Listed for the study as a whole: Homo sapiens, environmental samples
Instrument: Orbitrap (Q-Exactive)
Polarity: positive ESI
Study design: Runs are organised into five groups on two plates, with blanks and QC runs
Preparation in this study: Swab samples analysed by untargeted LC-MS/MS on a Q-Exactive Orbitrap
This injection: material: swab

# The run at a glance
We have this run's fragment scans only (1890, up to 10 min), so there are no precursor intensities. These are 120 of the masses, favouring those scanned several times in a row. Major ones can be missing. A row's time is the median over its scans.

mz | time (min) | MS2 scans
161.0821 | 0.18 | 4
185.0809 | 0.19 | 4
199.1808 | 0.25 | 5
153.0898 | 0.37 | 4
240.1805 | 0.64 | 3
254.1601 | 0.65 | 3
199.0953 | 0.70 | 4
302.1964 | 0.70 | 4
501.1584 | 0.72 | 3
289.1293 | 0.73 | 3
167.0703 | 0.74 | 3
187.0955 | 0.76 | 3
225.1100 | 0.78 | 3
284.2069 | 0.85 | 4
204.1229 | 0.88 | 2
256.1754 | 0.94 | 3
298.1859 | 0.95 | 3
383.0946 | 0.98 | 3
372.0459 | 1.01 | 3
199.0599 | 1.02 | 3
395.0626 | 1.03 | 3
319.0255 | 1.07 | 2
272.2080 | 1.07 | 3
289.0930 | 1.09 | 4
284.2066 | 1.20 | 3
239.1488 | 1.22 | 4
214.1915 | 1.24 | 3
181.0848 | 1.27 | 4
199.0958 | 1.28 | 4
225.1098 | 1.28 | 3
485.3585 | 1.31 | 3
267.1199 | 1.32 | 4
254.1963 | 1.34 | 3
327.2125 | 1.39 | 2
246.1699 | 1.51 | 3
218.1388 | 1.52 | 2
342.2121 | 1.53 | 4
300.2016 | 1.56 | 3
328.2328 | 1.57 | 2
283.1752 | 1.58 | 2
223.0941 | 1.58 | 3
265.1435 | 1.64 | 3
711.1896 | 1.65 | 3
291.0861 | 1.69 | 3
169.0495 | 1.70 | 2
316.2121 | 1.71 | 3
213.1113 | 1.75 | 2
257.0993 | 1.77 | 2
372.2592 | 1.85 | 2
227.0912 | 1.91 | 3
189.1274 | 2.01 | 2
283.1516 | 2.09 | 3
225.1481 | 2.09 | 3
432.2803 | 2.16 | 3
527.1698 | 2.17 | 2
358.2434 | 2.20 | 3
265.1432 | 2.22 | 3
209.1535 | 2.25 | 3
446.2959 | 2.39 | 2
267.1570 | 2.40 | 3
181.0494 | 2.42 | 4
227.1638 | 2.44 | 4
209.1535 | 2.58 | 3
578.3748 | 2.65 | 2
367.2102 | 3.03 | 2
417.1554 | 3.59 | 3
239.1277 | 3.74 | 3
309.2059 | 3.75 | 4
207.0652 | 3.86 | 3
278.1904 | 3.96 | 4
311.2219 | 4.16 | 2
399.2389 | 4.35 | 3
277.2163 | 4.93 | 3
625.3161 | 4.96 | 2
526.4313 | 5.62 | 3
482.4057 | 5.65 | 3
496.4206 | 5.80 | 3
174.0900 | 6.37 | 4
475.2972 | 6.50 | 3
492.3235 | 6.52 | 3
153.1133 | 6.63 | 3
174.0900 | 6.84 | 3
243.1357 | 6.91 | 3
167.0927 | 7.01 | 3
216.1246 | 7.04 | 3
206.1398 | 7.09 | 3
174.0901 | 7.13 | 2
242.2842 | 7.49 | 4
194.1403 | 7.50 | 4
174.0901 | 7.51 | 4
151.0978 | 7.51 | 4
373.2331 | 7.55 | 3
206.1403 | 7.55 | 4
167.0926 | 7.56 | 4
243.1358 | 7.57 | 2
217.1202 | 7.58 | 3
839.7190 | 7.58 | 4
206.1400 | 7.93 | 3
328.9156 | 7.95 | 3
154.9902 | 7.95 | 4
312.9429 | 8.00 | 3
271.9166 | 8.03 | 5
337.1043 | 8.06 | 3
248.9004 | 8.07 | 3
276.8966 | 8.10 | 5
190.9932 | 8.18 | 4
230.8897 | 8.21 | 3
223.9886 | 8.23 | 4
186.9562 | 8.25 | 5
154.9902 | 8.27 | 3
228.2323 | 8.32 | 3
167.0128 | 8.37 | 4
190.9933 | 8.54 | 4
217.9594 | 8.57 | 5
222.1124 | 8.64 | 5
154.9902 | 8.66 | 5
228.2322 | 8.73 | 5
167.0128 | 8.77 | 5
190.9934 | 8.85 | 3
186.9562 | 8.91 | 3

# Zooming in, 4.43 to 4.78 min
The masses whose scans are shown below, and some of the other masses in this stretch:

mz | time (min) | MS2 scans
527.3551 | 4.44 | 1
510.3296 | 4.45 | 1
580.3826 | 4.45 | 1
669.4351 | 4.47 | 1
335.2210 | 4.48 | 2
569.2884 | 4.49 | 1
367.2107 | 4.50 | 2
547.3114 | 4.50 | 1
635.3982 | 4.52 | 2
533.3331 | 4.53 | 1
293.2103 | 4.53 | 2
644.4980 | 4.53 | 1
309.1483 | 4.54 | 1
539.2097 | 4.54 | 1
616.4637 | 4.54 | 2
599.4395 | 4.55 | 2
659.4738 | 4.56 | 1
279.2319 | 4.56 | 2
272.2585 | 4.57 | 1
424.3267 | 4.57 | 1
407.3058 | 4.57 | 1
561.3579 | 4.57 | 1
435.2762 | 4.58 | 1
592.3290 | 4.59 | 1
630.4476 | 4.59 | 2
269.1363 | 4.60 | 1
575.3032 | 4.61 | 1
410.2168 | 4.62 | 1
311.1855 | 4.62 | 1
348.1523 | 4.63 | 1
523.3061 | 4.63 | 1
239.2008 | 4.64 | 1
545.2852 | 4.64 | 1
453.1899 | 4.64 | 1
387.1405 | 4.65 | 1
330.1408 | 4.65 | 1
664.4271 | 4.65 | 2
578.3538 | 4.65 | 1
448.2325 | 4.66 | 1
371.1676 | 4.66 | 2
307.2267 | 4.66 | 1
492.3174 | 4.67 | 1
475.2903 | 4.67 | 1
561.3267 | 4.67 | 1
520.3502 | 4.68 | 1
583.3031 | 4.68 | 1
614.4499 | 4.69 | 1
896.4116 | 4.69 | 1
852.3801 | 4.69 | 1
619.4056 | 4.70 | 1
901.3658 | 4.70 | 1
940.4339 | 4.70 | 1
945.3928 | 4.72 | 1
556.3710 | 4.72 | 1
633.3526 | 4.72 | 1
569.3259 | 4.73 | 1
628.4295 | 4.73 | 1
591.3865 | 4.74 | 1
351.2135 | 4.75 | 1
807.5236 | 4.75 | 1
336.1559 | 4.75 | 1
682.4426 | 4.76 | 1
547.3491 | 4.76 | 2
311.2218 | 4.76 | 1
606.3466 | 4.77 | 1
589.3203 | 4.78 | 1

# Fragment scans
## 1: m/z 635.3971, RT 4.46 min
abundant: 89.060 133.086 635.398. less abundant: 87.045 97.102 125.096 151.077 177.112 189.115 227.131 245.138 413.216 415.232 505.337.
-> By mass alone: 125.096 C8H13O+, 97.102 C7H13+, 89.060 C4H9O2+, 87.045 C4H7O2+.

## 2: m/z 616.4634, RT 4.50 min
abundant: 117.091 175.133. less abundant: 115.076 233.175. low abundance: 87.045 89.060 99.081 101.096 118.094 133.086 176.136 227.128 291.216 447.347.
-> [M+NH4]+ of C30H62O11: PPG (10), CC(O)COC(C)COC(C)COC(C)COC(C)COC(C)COC(C)COC(C)COC(C)COC(C)CO, or an isomer much like it. (p = 0.94). Likely class: Organooxygen compounds.
Peak assignments: 291.216: C15H31O5+ | 233.175: C12H25O4+ | 175.133: C9H19O3+ | 117.091: C6H13O2+ | 115.076: C6H11O2+ | 101.096: C6H13O+ | 99.081: C6H11O+ | 89.060: C4H9O2+
Ranked candidates for C30H62O11 [M+NH4]+: PPG (10), CC(O)COC(C)COC(C)COC(C)COC(C)COC(C)COC(C)COC(C)COC(C)COC(C)CO: 0.48 | CC(O)COC(C)COC(C)COC(C)COC(C)COCC(C)OCC(C)OCC(C)OCC(C)OCC(C)O: 0.10 | none of these: 0.42

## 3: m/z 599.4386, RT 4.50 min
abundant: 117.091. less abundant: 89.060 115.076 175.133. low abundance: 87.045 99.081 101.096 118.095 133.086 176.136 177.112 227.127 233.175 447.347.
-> Elutes with scan 2, and together they fit one molecule, C30H62O11, as [M+NH4]+ there and [M+H]+ here. [M+H]+ of C30H62O11; a weak lead is PPG (10), CC(O)COC(C)COC(C)COC(C)COC(C)COC(C)COC(C)COC(C)COC(C)COC(C)CO or something close to it. (p = 0.58).
Peak assignments: 233.175: C12H25O4+ | 175.133: C9H19O3+ | 117.091: C6H13O2+ | 115.076: C6H11O2+ | 101.096: C6H13O+ | 99.081: C6H11O+ | 89.060: C4H9O2+ | 87.045: C4H7O2+
Ranked candidates for C30H62O11 [M+H]+: PPG (10), CC(O)COC(C)COC(C)COC(C)COC(C)COC(C)COC(C)COC(C)COC(C)COC(C)CO: 0.29 | none of these: 0.71

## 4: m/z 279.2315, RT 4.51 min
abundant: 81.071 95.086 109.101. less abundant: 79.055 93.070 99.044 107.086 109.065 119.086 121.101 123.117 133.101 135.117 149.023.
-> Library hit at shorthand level: FA 18:3 | C18H30O2 | [M+H]+. Belongs to fatty acid.
Peak assignments: 135.117: C10H15+ | 123.117: C9H15+ | 121.101: C9H13+ | 119.086: C9H11+ | 109.101: C8H13+ | 109.065: C7H9O+ | 107.086: C8H11+ | 95.086: C7H11+ | 93.070: C7H9+ | 81.071: C6H9+ | 79.055: C6H7+

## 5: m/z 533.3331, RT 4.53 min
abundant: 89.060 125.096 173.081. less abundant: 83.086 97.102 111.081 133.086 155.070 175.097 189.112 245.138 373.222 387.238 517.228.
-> Ion formula probably C27H49O10+.
Peak assignments: 387.238: C20H35O7+ | 373.222: C19H33O7+ | 189.112: C9H17O4+ | 175.097: C8H15O4+ | 173.081: C8H13O4+ | 155.070: C8H11O3+ | 125.096: C8H13O+ | 111.081: C7H11O+ | 97.102: C7H13+ | 89.060: C4H9O2+ | 83.086: C6H11+

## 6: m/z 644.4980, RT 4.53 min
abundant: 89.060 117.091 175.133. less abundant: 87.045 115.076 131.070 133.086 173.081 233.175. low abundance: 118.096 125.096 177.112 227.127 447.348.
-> By mass alone: 131.070 C6H11O3+, 125.096 C8H13O+, 117.091 C6H13O2+, 115.076 C6H11O2+, 89.060 C4H9O2+, 87.045 C4H7O2+.

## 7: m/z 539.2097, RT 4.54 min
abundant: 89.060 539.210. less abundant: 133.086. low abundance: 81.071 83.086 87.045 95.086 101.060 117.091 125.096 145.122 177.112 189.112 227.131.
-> Likely formula C24H36O12 ([M+Na]+, ion C24H36NaO12+). This ion alone may not settle the call. (p = 0.71).
Peak assignments: 539.210: C24H36NaO12+ precursor | 189.112: C9H17O4+ | 177.112: C8H17O4+ | 145.122: C8H17O2+ | 125.096: C8H13O+ | 117.091: C6H13O2+ | 101.060: C5H9O2+ | 95.086: C7H11+ | 89.060: C4H9O2+ | 87.045: C4H7O2+ | 83.086: C6H11+ | 81.071: C6H9+

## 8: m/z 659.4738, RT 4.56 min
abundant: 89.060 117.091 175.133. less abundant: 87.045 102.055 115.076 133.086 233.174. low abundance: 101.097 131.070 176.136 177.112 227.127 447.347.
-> By mass alone: 117.091 C6H13O2+, 115.076 C6H11O2+, 102.055 C4H8NO2+, 101.097 C6H13O+, 89.060 C4H9O2+, 87.045 C4H7O2+.

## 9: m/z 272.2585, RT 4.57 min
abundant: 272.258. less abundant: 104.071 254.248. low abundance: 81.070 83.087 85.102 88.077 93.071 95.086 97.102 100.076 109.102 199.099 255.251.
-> The ion is C16H34NO2+. A better scan would help confirm this. (p = 0.96).
Peak assignments: 272.258: C16H34NO2+ precursor | 254.248: C16H32NO+ | 109.102: C8H13+ | 104.071: C4H10NO2+ | 100.076: C5H10NO+ | 95.086: C7H11+ | 85.102: C6H13+ | 81.070: C6H9+

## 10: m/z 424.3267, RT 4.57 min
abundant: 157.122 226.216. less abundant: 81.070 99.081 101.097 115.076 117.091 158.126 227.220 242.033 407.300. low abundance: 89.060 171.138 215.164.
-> Ion formula probably C21H46NO7+. (p = 0.71).
Peak assignments: 407.300: C21H43O7+ | 226.216: C14H28NO+ | 215.164: C12H23O3+ | 171.138: C10H19O2+ | 157.122: C9H17O2+ | 117.091: C6H13O2+ | 115.076: C6H11O2+ | 101.097: C6H13O+ | 99.081: C6H11O+ | 89.060: C4H9O2+ | 81.070: C6H9+

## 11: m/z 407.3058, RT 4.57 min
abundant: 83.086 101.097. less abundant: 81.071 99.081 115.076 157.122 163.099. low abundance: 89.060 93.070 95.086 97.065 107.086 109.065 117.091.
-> Formula candidates: C27H39N2O+ 0.32. By mass alone: 117.091 C6H13O2+, 115.076 C6H11O2+, 109.065 C7H9O+, 107.086 C8H11+, 101.097 C6H13O+, 99.081 C6H11O+, 97.065 C6H9O+, 95.086 C7H11+, 93.070 C7H9+, 89.060 C4H9O2+, 83.086 C6H11+, 81.071 C6H9+.

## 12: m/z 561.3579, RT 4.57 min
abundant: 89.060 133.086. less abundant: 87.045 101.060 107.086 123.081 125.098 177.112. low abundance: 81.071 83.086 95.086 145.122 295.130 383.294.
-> By mass alone: 123.081 C8H11O+, 107.086 C8H11+, 101.060 C5H9O2+, 95.086 C7H11+, 89.060 C4H9O2+, 87.045 C4H7O2+, 83.086 C6H11+, 81.071 C6H9+.

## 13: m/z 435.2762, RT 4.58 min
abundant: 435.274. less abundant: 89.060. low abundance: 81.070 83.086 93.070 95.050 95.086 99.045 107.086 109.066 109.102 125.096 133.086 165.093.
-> Ion formula probably C25H39O6+. A better scan would help confirm this. (p = 0.89).
Peak assignments: 435.274: C25H39O6+ precursor | 125.096: C8H13O+ | 109.102: C8H13+ | 107.086: C8H11+ | 95.086: C7H11+ | 93.070: C7H9+ | 83.086: C6H11+ | 81.070: C6H9+

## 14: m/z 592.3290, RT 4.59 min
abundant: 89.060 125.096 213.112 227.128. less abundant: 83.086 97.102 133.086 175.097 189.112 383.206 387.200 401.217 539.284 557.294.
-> Ion formula probably C28H50NO12+.
Peak assignments: 539.284: C28H43O10+ | 401.217: C20H33O8+ | 383.206: C20H31O7+ | 227.128: C12H19O4+ | 213.112: C11H17O4+ | 189.112: C9H17O4+ | 175.097: C8H15O4+ | 125.096: C8H13O+ | 97.102: C7H13+ | 89.060: C4H9O2+ | 83.086: C6H11+

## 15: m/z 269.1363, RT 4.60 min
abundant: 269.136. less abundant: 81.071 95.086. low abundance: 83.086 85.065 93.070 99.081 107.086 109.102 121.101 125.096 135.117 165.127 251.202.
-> Ion formula probably C12H22NaO5+. (p = 0.56).
Peak assignments: 269.136: C12H22NaO5+ precursor | 165.127: C11H17O+ | 135.117: C10H15+ | 125.096: C8H13O+ | 121.101: C9H13+ | 109.102: C8H13+ | 107.086: C8H11+ | 99.081: C6H11O+ | 95.086: C7H11+ | 93.070: C7H9+ | 85.065: C5H9O+ | 83.086: C6H11+ | 81.071: C6H9+

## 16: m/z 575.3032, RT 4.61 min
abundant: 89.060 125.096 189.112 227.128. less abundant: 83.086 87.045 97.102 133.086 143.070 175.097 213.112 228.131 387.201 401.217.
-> Ion formula probably C28H47O12+.
Peak assignments: 401.217: C20H33O8+ | 387.201: C19H31O8+ | 227.128: C12H19O4+ | 213.112: C11H17O4+ | 189.112: C9H17O4+ | 175.097: C8H15O4+ | 143.070: C7H11O3+ | 125.096: C8H13O+ | 97.102: C7H13+ | 89.060: C4H9O2+ | 87.045: C4H7O2+ | 83.086: C6H11+

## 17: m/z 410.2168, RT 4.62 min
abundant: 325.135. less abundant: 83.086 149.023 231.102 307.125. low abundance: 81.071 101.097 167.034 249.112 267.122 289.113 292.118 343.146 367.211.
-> Reads as metal adduct ion. (p = 0.52)

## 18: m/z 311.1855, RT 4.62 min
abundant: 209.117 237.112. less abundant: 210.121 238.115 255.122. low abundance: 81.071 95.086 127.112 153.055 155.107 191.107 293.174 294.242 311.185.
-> Likely formula C17H26O5 ([M+H]+, ion C17H27O5+). (p = 0.89).
Peak assignments: 311.185: C17H27O5+ precursor | 293.174: C17H25O4+ | 255.122: C13H19O5+ | 237.112: C13H17O4+ | 209.117: C12H17O3+ | 191.107: C12H15O2+ | 155.107: C9H15O2+ | 153.055: C8H9O3+ | 127.112: C8H15O+ | 95.086: C7H11+ | 81.071: C6H9+

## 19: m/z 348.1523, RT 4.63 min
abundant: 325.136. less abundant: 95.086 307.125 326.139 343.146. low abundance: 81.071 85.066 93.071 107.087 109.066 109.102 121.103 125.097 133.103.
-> By mass alone: 125.097 C8H13O+, 109.102 C8H13+, 95.086 C7H11+.

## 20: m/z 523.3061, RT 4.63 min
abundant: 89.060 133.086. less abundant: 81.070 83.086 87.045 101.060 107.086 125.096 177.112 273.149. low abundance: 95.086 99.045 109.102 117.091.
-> By mass alone: 117.091 C6H13O2+, 109.102 C8H13+, 107.086 C8H11+, 101.060 C5H9O2+, 99.045 C5H7O2+, 95.086 C7H11+, 89.060 C4H9O2+, 87.045 C4H7O2+, 83.086 C6H11+, 81.070 C6H9+.

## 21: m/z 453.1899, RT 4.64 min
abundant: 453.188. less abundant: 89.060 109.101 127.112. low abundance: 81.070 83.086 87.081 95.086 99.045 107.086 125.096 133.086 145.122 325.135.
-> Formula candidates: C18H33N2O9S+ 0.51. Under C18H33N2O9S+: assigned product ions: 145.122 C8H17O2+, 127.112 C8H15O+, 125.096 C8H13O+, 109.101 C8H13+, 107.086 C8H11+, 95.086 C7H11+, 89.060 C4H9O2+, 87.081 C5H11O+, 83.086 C6H11+, 81.070 C6H9+.

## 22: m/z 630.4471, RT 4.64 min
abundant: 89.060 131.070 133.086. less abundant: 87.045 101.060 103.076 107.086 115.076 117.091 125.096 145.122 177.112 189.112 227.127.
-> By mass alone: 125.096 C8H13O+, 117.091 C6H13O2+, 115.076 C6H11O2+, 107.086 C8H11+, 103.076 C5H11O2+, 101.060 C5H9O2+, 89.060 C4H9O2+, 87.045 C4H7O2+.

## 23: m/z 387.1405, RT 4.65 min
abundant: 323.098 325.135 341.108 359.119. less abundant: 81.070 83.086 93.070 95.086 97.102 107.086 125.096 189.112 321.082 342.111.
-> By mass alone: 107.086 C8H11+, 97.102 C7H13+, 95.086 C7H11+, 93.070 C7H9+, 83.086 C6H11+, 81.070 C6H9+.

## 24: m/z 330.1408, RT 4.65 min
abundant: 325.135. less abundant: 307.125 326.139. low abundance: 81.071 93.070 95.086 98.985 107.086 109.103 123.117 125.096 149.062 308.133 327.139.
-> By mass alone: 123.117 C9H15+, 95.086 C7H11+, 93.070 C7H9+, 81.071 C6H9+.

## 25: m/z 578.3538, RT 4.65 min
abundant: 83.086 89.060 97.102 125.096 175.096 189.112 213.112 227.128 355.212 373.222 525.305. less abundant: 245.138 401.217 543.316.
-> Ion formula probably C28H52NO11+.
Peak assignments: 543.316: C28H47O10+ | 525.305: C28H45O9+ | 401.217: C20H33O8+ | 373.222: C19H33O7+ | 355.212: C19H31O6+ | 245.138: C12H21O5+ | 227.128: C12H19O4+ | 213.112: C11H17O4+ | 189.112: C9H17O4+ | 175.096: C8H15O4+ | 125.096: C8H13O+ | 97.102: C7H13+ | 89.060: C4H9O2+ | 83.086: C6H11+

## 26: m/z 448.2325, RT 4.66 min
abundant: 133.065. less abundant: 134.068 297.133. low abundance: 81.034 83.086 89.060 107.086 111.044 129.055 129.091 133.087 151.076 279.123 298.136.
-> Likely formula C24H30O7 ([M+NH4]+, ion C24H34NO7+). (p = 0.88). Likely class: Benzene and substituted derivatives.
Peak assignments: 297.133: C15H21O6+ | 279.123: C15H19O5+ | 151.076: C9H11O2+ | 133.065: C9H9O+ | 129.091: C7H13O2+ | 107.086: C8H11+ | 83.086: C6H11+

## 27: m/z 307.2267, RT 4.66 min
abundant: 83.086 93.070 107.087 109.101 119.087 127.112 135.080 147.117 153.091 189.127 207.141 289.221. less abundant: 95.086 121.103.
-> Likely formula C19H30O3 ([M+H]+, ion C19H31O3+). (p = 0.80).
Peak assignments: 189.127: C13H17O+ | 153.091: C9H13O2+ | 147.117: C11H15+ | 135.080: C9H11O+ | 127.112: C8H15O+ | 109.101: C8H13+ | 95.086: C7H11+ | 93.070: C7H9+ | 83.086: C6H11+

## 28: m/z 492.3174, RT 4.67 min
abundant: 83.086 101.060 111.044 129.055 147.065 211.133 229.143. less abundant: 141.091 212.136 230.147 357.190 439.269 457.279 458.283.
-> Likely formula C24H42O9 ([M+NH4]+, ion C24H46NO9+). (p = 0.98).
Peak assignments: 457.279: C24H41O8+ | 439.269: C24H39O7+ | 229.143: C12H21O4+ | 211.133: C12H19O3+ | 147.065: C6H11O4+ | 141.091: C8H13O2+ | 129.055: C6H9O3+ | 111.044: C6H7O2+ | 101.060: C5H9O2+ | 83.086: C6H11+
Ranked candidates for C24H42O9 [M+NH4]+: O=C(O)CCCCC(=O)OCCCCCCOC(=O)CCCCC(=O)OCCCCCCO (in silico): 0.15 | none of these: 0.85

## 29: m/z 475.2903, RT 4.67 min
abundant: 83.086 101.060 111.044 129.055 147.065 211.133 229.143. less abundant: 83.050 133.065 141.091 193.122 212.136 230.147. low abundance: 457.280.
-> Comes out with scan 28, and the two masses fit one molecule, C24H42O9, as [M+NH4]+ there and [M+H]+ here. That would make the ion C24H43O9+.
Peak assignments: 457.280: C24H41O8+ | 229.143: C12H21O4+ | 211.133: C12H19O3+ | 193.122: C12H17O2+ | 147.065: C6H11O4+ | 141.091: C8H13O2+ | 133.065: C9H9O+ | 129.055: C6H9O3+ | 111.044: C6H7O2+ | 101.060: C5H9O2+ | 83.086: C6H11+ | 83.050: C5H7O+
Ranked candidates for C24H42O9 [M+H]+: O=C(O)CCCCC(=O)OCCCCCCOC(=O)CCCCC(=O)OCCCCCCO (in silico): 0.12 | none of these: 0.88

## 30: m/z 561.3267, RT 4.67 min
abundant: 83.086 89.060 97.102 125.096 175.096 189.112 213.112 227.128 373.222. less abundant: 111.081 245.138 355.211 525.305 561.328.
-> Ion formula probably C28H49O11+.
Peak assignments: 561.328: C28H49O11+ precursor | 525.305: C28H45O9+ | 373.222: C19H33O7+ | 355.211: C19H31O6+ | 245.138: C12H21O5+ | 227.128: C12H19O4+ | 213.112: C11H17O4+ | 189.112: C9H17O4+ | 175.096: C8H15O4+ | 125.096: C8H13O+ | 111.081: C7H11O+ | 97.102: C7H13+ | 89.060: C4H9O2+ | 83.086: C6H11+

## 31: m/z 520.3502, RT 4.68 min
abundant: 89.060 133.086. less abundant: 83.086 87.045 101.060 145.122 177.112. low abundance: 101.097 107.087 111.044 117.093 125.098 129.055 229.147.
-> Ion formula probably C26H50NO9+. A better scan would help confirm this. (p = 0.58).
Peak assignments: 177.112: C8H17O4+ | 145.122: C8H17O2+ | 129.055: C6H9O3+ | 111.044: C6H7O2+ | 101.097: C6H13O+ | 101.060: C5H9O2+ | 89.060: C4H9O2+ | 87.045: C4H7O2+ | 83.086: C6H11+

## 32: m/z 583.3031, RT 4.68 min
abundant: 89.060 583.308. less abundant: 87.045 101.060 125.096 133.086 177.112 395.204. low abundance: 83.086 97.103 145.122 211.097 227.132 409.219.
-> By mass alone: 125.096 C8H13O+, 101.060 C5H9O2+, 89.060 C4H9O2+, 87.045 C4H7O2+, 83.086 C6H11+.

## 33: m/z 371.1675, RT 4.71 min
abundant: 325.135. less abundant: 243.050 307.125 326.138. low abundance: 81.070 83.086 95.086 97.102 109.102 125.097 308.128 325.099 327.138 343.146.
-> By mass alone: 95.086 C7H11+, 83.086 C6H11+, 81.070 C6H9+.

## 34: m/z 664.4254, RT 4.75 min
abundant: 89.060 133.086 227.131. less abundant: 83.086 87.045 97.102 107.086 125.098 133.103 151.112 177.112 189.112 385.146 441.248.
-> By mass alone: 107.086 C8H11+, 97.102 C7H13+, 89.060 C4H9O2+, 87.045 C4H7O2+, 83.086 C6H11+.

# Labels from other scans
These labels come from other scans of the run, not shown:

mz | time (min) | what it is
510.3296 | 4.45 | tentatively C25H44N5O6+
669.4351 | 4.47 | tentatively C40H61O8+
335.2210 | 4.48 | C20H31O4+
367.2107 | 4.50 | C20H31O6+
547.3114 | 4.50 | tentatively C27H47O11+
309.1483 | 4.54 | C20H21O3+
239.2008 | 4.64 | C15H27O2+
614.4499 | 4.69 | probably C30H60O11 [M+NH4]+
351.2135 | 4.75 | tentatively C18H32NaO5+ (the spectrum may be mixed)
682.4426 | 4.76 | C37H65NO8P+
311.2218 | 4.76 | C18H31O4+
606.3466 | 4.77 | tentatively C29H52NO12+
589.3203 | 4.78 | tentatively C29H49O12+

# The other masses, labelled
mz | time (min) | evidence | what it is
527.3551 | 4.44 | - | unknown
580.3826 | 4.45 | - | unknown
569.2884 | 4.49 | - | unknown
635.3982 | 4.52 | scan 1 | unknown
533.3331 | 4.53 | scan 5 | tentatively C27H49O10+
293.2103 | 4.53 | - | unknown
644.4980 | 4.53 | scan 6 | unknown
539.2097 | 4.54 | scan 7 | probably C24H36O12 [M+Na]+
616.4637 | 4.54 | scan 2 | PPG (10) or an isomer, C30H62O11 [M+NH4]+, usually a lab contaminant
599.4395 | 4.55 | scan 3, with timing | probably [M+H]+ of the molecule that gives 616.4637 (PPG (10) or an isomer), usually a lab contaminant
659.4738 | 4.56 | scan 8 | unknown
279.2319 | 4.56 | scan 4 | putatively FA 18:3, C18H30O2 [M+H]+
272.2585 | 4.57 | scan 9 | probably C16H34NO2+
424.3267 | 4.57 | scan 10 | tentatively C21H46NO7+
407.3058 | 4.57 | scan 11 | unknown
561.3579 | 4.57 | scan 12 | unknown
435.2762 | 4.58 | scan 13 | tentatively C25H39O6+
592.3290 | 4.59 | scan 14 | tentatively C28H50NO12+
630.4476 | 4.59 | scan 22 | unknown
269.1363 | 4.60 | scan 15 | tentatively C12H22NaO5+
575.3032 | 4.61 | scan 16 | tentatively C28H47O12+
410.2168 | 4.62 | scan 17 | probably a metal adduct ion
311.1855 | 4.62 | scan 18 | probably C17H26O5 [M+H]+
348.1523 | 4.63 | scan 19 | unknown
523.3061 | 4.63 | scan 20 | unknown
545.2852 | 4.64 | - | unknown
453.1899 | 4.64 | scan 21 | unknown
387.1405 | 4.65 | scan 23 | unknown
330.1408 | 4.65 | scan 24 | unknown
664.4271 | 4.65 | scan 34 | unknown
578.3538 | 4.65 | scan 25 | tentatively C28H52NO11+
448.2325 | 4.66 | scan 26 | probably C24H30O7 [M+NH4]+
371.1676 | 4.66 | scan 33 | unknown
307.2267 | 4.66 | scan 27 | probably C19H30O3 [M+H]+
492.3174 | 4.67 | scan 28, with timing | probably [M+NH4]+ of the molecule that gives 475.2903 (C24H42O9)
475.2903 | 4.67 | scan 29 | probably C24H42O9 [M+H]+
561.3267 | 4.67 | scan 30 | tentatively C28H49O11+
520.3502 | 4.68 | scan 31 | tentatively C26H50NO9+
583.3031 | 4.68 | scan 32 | unknown
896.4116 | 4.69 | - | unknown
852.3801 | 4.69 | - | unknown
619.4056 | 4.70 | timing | probably [M+Na]+ of the molecule that gives 614.4499 (C30H60O11)
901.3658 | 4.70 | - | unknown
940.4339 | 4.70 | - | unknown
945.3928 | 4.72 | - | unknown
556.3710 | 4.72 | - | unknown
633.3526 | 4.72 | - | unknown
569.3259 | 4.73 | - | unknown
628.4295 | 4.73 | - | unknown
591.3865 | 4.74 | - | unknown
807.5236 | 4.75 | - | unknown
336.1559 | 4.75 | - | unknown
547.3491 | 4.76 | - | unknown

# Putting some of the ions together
- At 4.54 min, 2 masses probably come from one molecule, PPG (10) or an isomer (C30H62O11), usually a lab contaminant: 616.4637 [M+NH4]+ and 599.4395 [M+H]+.
- At 4.67 min, 2 masses probably come from one molecule, C24H42O9: 475.2903 [M+H]+ and 492.3174 [M+NH4]+.
- At 4.69 min, 2 masses probably come from one molecule, C30H60O11: 614.4499 [M+NH4]+ and 619.4056 [M+Na]+.